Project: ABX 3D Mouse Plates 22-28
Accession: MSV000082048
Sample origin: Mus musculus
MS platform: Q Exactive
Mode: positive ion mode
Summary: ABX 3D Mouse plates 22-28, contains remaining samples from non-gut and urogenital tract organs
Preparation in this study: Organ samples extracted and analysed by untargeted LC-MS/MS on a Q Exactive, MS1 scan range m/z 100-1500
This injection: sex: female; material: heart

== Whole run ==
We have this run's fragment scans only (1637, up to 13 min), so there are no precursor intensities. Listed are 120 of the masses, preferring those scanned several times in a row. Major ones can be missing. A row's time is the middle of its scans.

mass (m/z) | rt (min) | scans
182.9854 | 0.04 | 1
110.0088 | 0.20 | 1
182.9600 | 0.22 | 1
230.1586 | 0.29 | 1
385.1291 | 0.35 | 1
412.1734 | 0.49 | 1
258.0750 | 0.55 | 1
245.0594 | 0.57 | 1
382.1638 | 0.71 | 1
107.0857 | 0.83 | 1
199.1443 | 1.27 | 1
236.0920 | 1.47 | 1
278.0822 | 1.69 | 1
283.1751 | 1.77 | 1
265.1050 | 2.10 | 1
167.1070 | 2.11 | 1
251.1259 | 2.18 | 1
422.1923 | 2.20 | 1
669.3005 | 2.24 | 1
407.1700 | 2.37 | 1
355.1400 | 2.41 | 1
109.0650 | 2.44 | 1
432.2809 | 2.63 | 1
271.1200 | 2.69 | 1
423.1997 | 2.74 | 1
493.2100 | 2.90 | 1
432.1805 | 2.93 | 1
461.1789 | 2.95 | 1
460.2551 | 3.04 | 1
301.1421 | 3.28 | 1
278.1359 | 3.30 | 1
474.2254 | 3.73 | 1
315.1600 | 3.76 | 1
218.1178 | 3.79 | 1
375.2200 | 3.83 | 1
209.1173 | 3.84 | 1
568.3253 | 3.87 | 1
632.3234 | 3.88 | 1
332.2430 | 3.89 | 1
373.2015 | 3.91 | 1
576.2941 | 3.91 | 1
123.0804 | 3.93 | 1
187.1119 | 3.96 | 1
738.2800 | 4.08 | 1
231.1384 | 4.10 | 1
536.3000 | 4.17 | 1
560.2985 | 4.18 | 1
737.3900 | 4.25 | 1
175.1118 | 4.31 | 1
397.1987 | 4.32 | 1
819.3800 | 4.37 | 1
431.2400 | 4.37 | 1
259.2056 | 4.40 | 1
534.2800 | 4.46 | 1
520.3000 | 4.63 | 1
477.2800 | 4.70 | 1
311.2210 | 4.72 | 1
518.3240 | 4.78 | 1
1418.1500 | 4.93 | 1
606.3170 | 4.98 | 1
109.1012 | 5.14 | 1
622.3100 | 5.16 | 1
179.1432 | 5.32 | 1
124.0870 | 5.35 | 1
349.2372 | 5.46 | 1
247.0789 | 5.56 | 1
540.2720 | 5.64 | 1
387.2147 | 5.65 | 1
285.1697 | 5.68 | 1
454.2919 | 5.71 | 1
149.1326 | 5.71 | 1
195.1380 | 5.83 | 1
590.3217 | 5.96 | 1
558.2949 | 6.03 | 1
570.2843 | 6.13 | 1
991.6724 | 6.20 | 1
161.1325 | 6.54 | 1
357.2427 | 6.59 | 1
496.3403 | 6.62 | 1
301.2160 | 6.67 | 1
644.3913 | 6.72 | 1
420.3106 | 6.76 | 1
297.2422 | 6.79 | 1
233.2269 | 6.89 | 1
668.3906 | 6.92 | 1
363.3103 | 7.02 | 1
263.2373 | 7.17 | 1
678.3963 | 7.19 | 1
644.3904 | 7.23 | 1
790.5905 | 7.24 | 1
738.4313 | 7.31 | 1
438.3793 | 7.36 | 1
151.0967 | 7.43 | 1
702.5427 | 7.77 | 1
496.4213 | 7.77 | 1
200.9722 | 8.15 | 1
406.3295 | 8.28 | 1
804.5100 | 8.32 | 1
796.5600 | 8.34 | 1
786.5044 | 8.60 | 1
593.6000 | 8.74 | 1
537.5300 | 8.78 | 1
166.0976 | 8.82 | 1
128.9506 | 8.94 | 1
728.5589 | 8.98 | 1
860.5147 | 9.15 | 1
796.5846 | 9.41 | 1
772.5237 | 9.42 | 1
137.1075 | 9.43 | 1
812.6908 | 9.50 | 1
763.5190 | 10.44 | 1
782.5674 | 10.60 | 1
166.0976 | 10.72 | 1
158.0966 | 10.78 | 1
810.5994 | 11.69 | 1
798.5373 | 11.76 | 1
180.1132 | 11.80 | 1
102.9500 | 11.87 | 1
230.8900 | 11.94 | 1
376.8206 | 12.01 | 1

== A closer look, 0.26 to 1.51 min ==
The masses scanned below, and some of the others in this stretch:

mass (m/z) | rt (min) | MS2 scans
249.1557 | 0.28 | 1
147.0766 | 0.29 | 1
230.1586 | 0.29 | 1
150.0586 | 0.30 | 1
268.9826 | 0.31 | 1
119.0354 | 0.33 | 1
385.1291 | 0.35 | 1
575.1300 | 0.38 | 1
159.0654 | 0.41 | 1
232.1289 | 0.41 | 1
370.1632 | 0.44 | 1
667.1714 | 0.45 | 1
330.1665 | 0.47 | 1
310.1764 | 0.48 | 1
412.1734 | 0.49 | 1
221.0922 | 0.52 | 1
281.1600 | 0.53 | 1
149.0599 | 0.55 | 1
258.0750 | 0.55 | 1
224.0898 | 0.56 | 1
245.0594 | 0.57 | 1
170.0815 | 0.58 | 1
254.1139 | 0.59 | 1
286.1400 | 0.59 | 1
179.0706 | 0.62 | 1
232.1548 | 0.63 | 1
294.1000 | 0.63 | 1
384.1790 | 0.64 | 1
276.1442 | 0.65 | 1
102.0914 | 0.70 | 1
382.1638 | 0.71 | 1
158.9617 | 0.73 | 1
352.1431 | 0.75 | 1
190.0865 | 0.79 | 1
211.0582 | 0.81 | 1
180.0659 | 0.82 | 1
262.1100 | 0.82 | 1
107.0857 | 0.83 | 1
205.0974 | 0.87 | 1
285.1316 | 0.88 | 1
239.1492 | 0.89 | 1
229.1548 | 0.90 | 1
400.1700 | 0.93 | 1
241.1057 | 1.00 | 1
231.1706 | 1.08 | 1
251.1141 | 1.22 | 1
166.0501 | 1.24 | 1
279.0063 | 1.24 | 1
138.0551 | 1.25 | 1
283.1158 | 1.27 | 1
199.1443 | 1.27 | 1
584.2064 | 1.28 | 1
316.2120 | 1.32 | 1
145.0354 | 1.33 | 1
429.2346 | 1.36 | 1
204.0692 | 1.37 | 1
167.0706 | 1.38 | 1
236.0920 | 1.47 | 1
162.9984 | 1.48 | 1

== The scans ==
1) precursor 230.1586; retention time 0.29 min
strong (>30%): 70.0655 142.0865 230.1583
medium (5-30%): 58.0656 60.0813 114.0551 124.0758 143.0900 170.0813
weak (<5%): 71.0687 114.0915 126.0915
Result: [M]+ of C11H21N2O3; best candidate, uncertain: Tmap, CC(C(=O)N1CCCC1C(=O)[O-])[N+](C)(C)C. Class: Carboxylic acids and derivatives. What was isolated is the M+1 isotope of that ion.

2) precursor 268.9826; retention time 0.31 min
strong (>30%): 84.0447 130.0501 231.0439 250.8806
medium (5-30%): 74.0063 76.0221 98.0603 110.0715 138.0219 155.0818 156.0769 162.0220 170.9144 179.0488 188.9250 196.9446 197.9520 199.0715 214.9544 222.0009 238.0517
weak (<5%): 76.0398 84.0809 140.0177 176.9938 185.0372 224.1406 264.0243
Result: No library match. No formula scored well.

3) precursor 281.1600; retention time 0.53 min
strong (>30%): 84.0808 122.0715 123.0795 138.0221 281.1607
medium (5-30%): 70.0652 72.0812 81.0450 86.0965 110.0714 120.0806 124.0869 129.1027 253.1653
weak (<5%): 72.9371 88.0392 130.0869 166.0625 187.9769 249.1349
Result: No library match. Ranked ion formulas (unconfirmed): C13H21N4O3+, score 0.13. Low-mass fragments fit 129.1027 C6H13N2O+, 124.0869 C6H10N3+, 122.0715 C6H8N3+, 120.0806 C8H10N+, 110.0714 C5H8N3+, 86.0965 C5H12N+, 84.0808 C5H10N+, 81.0450 C4H5N2+, 72.0812 C4H10N+, 70.0652 C4H8N+.

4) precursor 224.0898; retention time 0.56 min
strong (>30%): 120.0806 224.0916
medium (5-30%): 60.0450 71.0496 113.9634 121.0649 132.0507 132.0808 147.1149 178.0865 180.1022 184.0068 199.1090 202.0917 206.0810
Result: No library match. No formula scored well. Low-mass fragments fit 132.0808 C9H10N+, 120.0806 C8H10N+, 71.0496 C4H7O+, 60.0450 C2H6NO+.

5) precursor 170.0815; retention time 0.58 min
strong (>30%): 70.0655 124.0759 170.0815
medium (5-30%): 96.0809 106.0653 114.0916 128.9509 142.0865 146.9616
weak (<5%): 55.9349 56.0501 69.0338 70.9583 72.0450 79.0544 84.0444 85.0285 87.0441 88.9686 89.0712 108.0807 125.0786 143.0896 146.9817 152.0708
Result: Best ion formula, uncertain: C8H12NO3+.
Peak assignments: 170.0815: precursor; 152.0708: C8H10NO2+ (H2O lost); 142.0865: C7H12NO2+ (CO lost); 124.0759: C7H10NO+ (CH2O2 lost); 114.0916: C6H12NO+ (C2O2 lost); 106.0653: C7H8N+ (CH2O2 + H2O lost); 96.0809: C6H10N+ (C2H2O3 lost); 70.0655: C4H8N+; 56.0501: C3H6N+

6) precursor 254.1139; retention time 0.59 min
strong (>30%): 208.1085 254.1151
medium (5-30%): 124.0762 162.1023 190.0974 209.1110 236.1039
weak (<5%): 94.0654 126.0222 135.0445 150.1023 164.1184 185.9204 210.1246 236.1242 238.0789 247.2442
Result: Composition C11H16N3O4+; not identified further. Class: Carboxylic acids and derivatives.
Peak assignments: 254.1151: precursor; 236.1039: C11H14N3O3+ (H2O lost); 208.1085: C10H14N3O2+ (CH2O2 lost); 190.0974: C10H12N3O+ (CH2O2 + H2O lost); 162.1023: C9H12N3+ (C2H4O4 lost); 124.0762: C7H10NO+; 94.0654: C6H8N+

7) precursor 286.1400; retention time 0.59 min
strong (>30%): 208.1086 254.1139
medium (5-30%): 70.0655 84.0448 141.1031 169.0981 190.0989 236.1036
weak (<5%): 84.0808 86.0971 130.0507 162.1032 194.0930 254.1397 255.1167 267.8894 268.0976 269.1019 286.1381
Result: Ion C12H20N3O5+, likely [M+H]+ of C12H19N3O5; structure open.
Peak assignments: 286.1381: precursor; 254.1139: C11H16N3O4+ (CH4O lost); 236.1036: C11H14N3O3+; 208.1086: C10H14N3O2+ (C2H6O3 lost); 169.0981: C8H13N2O2+; 162.1032: C9H12N3+; 141.1031: C7H13N2O+; 130.0507: C5H8NO3+; 84.0448: C4H6NO+; 70.0655: C4H8N+

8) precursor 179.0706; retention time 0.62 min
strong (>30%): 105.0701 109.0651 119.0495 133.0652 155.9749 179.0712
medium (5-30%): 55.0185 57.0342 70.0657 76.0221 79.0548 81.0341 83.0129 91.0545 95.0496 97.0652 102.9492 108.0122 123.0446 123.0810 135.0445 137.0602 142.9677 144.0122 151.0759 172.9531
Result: Precursor ion composition C10H11O3+; no structure assigned.
Peak assignments: 179.0712: precursor; 151.0759: C9H11O2+ (CO lost); 137.0602: C8H9O2+ (C2H2O lost); 135.0445: C8H7O2+ (C2H4O lost); 133.0652: C9H9O+ (CH2O2 lost); 123.0810: C8H11O+ (C2O2 lost); 123.0446: C7H7O2+ (C3H4O lost); 119.0495: C8H7O+ (C2H4O2 lost); 109.0651: C7H9O+ (C3H2O2 lost); 105.0701: C8H9+ (C2H2O3 lost); 97.0652: C6H9O+ (C4H2O2 lost); 95.0496: C6H7O+ (C4H4O2 lost); 91.0545: C7H7+ (C3H4O3 lost); 83.0129: C4H3O2+ (C6H8O lost); 81.0341: C5H5O+ (C5H6O2 lost); 79.0548: C6H7+; 57.0342: C3H5O+; 55.0185: C3H3O+

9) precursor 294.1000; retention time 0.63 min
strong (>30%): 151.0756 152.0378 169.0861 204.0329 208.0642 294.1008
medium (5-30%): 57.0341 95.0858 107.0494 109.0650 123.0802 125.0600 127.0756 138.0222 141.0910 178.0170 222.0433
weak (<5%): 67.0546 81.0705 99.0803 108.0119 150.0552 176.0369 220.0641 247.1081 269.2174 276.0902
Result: Composition C11H20NO6S+; not identified further.
Peak assignments: 294.1008: precursor; 276.0902: C11H18NO5S+ (H2O lost); 222.0433: C7H12NO5S+ (C4H8O lost); 220.0641: C8H14NO4S+ (C3H6O2 lost); 208.0642: C7H14NO4S+ (C4H6O2 lost); 204.0329: C7H10NO4S+ (C4H10O2 lost); 178.0170: C5H8NO4S+; 176.0369: C6H10NO3S+; 169.0861: C9H13O3+; 152.0378: C4H10NO3S+; 151.0756: C9H11O2+; 150.0552: C8H8NO2+; 141.0910: C8H13O2+; 138.0222: C3H8NO3S+; 127.0756: C7H11O2+; 125.0600: C7H9O2+; 123.0802: C8H11O+; 109.0650: C7H9O+; 108.0119: C2H6NO2S+; 107.0494: C7H7O+; 95.0858: C7H11+; 81.0705: C6H9+; 67.0546: C5H7+; 57.0341: C3H5O+

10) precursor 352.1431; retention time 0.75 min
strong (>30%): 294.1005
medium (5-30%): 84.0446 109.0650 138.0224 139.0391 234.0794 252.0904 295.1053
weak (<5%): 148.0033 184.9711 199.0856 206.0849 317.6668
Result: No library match. Ranked ion formulas (unconfirmed): C14H26NO7S+, score 0.74. Assuming C14H26NO7S+: fragment formulas: 294.1005 C11H20NO6S+, 252.0904 C9H18NO5S+, 234.0794 C9H16NO4S+, 206.0849 C8H16NO3S+, 139.0391 C7H7O3+, 138.0224 C3H8NO3S+, 109.0650 C7H9O+, 84.0446 C4H6NO+.

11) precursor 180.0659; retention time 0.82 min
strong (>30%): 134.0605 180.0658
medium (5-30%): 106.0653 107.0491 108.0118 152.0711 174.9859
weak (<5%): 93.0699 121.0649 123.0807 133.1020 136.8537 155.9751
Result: Ion C9H10NO3+, likely [M+H]+ of C9H9NO3; structure open.
Peak assignments: 180.0658: precursor; 152.0711: C8H10NO2+ (CO lost); 134.0605: C8H8NO+ (CH2O2 lost); 121.0649: C8H9O+ (CHNO2 lost); 107.0491: C7H7O+ (C2H3NO2 lost); 106.0653: C7H8N+ (C2H2O3 lost); 93.0699: C7H9+ (C2HNO3 lost)

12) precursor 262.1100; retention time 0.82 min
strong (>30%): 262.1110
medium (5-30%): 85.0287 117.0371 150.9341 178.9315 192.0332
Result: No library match. Ranked ion formulas (unconfirmed): C11H20NO4S+, score 0.18. Low-mass fragments fit 85.0287 C4H5O2+.

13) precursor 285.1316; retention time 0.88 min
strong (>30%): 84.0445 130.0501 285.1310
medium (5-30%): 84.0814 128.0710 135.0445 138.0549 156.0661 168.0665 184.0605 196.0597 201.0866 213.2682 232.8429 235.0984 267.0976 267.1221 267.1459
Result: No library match. No formula scored well. Neutral losses: H2O to 267.1221. Low-mass fragments fit 128.0710 C6H10NO2+, 84.0814 C5H10N+, 84.0445 C4H6NO+.

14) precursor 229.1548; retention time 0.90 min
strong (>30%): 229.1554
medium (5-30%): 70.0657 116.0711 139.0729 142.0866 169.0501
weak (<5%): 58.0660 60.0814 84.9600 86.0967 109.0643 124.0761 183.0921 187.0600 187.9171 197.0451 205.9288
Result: Best ion formula, uncertain: C11H21N2O3+.
Peak assignments: 229.1554: precursor; 142.0866: C7H12NO2+ (C4H9NO lost); 124.0761: C7H10NO+; 116.0711: C5H10NO2+; 109.0643: C7H9O+; 86.0967: C5H12N+; 70.0657: C4H8N+; 60.0814: C3H10N+; 58.0660: C3H8N+

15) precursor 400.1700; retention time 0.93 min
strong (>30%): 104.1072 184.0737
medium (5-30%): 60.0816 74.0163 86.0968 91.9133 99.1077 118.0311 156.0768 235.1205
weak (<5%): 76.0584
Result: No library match. No formula scored well. Low-mass fragments fit 156.0768 C6H10N3O2+, 104.1072 C5H14NO+, 86.0968 C5H12N+, 60.0816 C3H10N+.

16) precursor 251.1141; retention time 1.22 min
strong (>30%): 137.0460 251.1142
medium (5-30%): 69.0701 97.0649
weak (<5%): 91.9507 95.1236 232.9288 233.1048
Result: Ion C11H15N4O3+, likely [M+H]+ of C11H14N4O3; structure open.
Candidates for C11H14N4O3 [M+H]+, with the chance of each: O=C(O)CCCCCn1cnc2c(=O)[nH]cnc21 (in silico): 0.18; Aristeromycin M, CC1CC(n2cnc3c(=O)[nH]cnc32)C(O)C1O: 0.06; not listed: 0.76
Peak assignments: 251.1142: precursor; 137.0460: C5H5N4O+; 97.0649: C6H9O+; 69.0701: C5H9+

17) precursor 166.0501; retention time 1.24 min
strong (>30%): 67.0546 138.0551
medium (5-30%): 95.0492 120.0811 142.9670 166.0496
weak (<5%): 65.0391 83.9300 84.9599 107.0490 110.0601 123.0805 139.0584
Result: Composition C8H8NO3+; not identified further.
Peak assignments: 166.0496: precursor; 138.0551: C7H8NO2+ (CO lost); 95.0492: C6H7O+ (C2HNO2 lost); 67.0546: C5H7+ (C3HNO3 lost); 65.0391: C5H5+

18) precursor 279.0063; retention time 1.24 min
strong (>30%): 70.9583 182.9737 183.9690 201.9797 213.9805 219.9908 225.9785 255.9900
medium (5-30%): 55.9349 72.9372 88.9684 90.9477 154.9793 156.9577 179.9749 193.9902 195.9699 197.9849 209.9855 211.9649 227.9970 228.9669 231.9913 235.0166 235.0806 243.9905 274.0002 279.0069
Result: Likely inorganic or metal-containing ion.

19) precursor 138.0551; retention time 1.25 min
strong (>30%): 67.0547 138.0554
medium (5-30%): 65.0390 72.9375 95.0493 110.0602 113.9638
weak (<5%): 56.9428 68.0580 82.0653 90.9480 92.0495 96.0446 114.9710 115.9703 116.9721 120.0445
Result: Composition C7H8NO2+; not identified further.
Peak assignments: 138.0554: precursor; 120.0445: C7H6NO+ (H2O lost); 110.0602: C6H8NO+ (CO lost); 95.0493: C6H7O+ (HNCO lost); 92.0495: C6H6N+ (CH2O2 lost); 67.0547: C5H7+ (C2HNO2 lost); 65.0390: C5H5+ (C2H3NO2 lost)

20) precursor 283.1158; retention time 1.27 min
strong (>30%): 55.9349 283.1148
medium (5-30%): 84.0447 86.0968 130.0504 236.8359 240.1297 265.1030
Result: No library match. No formula scored well. Low-mass fragments fit 130.0504 C5H8NO3+, 86.0968 C5H12N+, 84.0447 C4H6NO+.

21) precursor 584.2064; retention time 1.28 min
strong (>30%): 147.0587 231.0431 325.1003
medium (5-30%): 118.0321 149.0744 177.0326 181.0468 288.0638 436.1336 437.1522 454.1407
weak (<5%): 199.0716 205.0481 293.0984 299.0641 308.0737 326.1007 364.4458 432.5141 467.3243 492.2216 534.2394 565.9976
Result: Ion C21H38N5O10S2+, likely [M+H]+ of C21H37N5O10S2; structure open. Class: Carboxylic acids and derivatives.
Candidates for C21H37N5O10S2 [M+H]+, with the chance of each: CC(C)(CO)C(O)C(=O)NCCC(=O)NCCSSCC(NC(=O)CCC(N)C(=O)O)C(=O)NCC(=O)O (in silico): 0.20; not listed: 0.80
Peak assignments: 454.1407: C18H24N5O7S+; 436.1336: C15H26N5O6S2+; 288.0638: C14H14N3S2+; 231.0431: C8H11N2O4S+; 181.0468: C5H13N2OS2+; 177.0326: C5H9N2O3S+; 149.0744: C5H13N2OS+; 147.0587: C5H11N2OS+; 118.0321: C4H8NOS+

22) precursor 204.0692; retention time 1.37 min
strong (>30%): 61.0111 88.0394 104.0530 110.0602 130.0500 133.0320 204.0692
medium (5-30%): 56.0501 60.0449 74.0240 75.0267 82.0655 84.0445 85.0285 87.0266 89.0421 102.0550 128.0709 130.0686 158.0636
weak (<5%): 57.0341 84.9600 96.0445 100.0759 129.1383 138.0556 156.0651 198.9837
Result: Best ion formula, uncertain: C8H14NO3S+. Class: Carboxylic acids and derivatives.
Peak assignments: 204.0692: precursor; 158.0636: C7H12NOS+ (CH2O2 lost); 156.0651: C7H10NO3+ (CH4S lost); 138.0556: C7H8NO2+; 133.0320: C5H9O2S+ (C3H5NO lost); 130.0686: C6H12NS+ (C2H2O3 lost); 130.0500: C5H8NO3+ (C3H6S lost); 128.0709: C6H10NO2+ (C2H4OS lost); 110.0602: C6H8NO+ (C2H6O2S lost); 104.0530: C4H10NS+; 102.0550: C4H8NO2+; 100.0759: C5H10NO+; 88.0394: C3H6NO2+; 87.0266: C4H7S+; 85.0285: C4H5O2+; 84.0445: C4H6NO+; 82.0655: C5H8N+; 75.0267: C3H7S+; 74.0240: C2H4NO2+; 61.0111: C2H5S+; 60.0449: C2H6NO+; 56.0501: C3H6N+

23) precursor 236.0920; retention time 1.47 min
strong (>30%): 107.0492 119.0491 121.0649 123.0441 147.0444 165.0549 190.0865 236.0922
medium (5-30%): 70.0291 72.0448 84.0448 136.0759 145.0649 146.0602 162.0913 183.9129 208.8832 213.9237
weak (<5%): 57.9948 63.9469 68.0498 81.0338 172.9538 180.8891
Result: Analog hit: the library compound | O=C(O)C(Cc1ccc(O)cc1)NCCCO | [M+H]+ | delta -4.0313 | -H4. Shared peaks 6, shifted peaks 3. Likely C12H13NO4, observed as [M+H]+. Likely change: four fewer hydrogens (two more double bonds or rings). The link is tentative.
Peak assignments: 236.0922: precursor; 190.0865: C11H12NO2+ (CH2O2 lost); 165.0549: C9H9O3+ (C3H5NO lost); 147.0444: C9H7O2+ (C3H7NO2 lost); 146.0602: C9H8NO+ (C3H6O3 lost); 136.0759: C8H10NO+; 123.0441: C7H7O2+; 121.0649: C8H9O+; 119.0491: C8H7O+; 107.0492: C7H7O+; 72.0448: C3H6NO+

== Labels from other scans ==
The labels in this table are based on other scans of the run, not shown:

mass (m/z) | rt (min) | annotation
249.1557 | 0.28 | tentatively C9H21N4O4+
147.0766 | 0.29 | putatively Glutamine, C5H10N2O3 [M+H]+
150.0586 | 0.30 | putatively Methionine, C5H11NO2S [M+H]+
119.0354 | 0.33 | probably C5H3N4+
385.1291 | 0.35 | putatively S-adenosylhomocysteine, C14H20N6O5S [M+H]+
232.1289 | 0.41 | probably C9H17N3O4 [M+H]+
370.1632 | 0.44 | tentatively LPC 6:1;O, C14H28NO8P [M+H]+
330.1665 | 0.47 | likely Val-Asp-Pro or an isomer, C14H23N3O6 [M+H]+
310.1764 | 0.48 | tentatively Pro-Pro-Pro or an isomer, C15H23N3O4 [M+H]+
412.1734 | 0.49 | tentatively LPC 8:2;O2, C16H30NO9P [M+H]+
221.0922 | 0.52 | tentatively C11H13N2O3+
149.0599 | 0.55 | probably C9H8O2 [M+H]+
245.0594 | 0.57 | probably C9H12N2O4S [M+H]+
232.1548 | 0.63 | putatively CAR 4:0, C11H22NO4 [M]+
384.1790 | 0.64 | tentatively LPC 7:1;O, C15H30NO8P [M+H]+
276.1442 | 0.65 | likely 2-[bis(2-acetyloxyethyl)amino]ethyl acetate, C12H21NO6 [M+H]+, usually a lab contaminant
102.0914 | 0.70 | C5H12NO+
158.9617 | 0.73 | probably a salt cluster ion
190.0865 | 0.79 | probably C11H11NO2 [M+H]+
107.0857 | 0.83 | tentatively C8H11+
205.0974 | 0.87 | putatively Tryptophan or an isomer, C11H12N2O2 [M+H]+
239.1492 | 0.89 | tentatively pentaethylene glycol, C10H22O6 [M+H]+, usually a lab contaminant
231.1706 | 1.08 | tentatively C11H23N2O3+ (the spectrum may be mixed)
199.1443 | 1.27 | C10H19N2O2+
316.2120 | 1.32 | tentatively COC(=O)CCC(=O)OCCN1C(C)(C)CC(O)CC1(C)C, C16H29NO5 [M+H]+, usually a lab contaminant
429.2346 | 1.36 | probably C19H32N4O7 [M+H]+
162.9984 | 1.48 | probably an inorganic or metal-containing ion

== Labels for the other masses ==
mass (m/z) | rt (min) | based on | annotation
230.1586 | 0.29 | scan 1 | perhaps an isotope peak of C11H21N2O3+
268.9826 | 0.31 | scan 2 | unknown
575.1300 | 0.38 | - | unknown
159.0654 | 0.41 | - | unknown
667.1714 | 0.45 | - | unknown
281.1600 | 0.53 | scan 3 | unknown
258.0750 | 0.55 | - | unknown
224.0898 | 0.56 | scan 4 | unknown
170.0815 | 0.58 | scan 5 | tentatively C8H12NO3+
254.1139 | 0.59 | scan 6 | C11H16N3O4+
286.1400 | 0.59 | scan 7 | probably C12H19N3O5 [M+H]+
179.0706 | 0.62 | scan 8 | C10H11O3+
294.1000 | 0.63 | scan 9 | C11H20NO6S+
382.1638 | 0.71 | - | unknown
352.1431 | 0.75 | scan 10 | unknown
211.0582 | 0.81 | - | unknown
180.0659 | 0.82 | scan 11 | probably C9H9NO3 [M+H]+
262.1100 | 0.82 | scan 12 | unknown
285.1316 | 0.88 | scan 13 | unknown
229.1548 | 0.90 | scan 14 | tentatively C11H21N2O3+
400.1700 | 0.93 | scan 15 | unknown
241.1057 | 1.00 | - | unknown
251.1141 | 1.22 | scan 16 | probably C11H14N4O3 [M+H]+
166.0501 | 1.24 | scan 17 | C8H8NO3+
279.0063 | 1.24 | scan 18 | probably an inorganic or metal-containing ion
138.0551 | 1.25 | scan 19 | C7H8NO2+
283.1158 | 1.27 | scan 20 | unknown
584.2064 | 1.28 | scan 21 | probably C21H37N5O10S2 [M+H]+
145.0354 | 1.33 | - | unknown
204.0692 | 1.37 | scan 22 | tentatively C8H14NO3S+
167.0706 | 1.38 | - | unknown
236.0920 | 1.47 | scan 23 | probably C12H13NO4 [M+H]+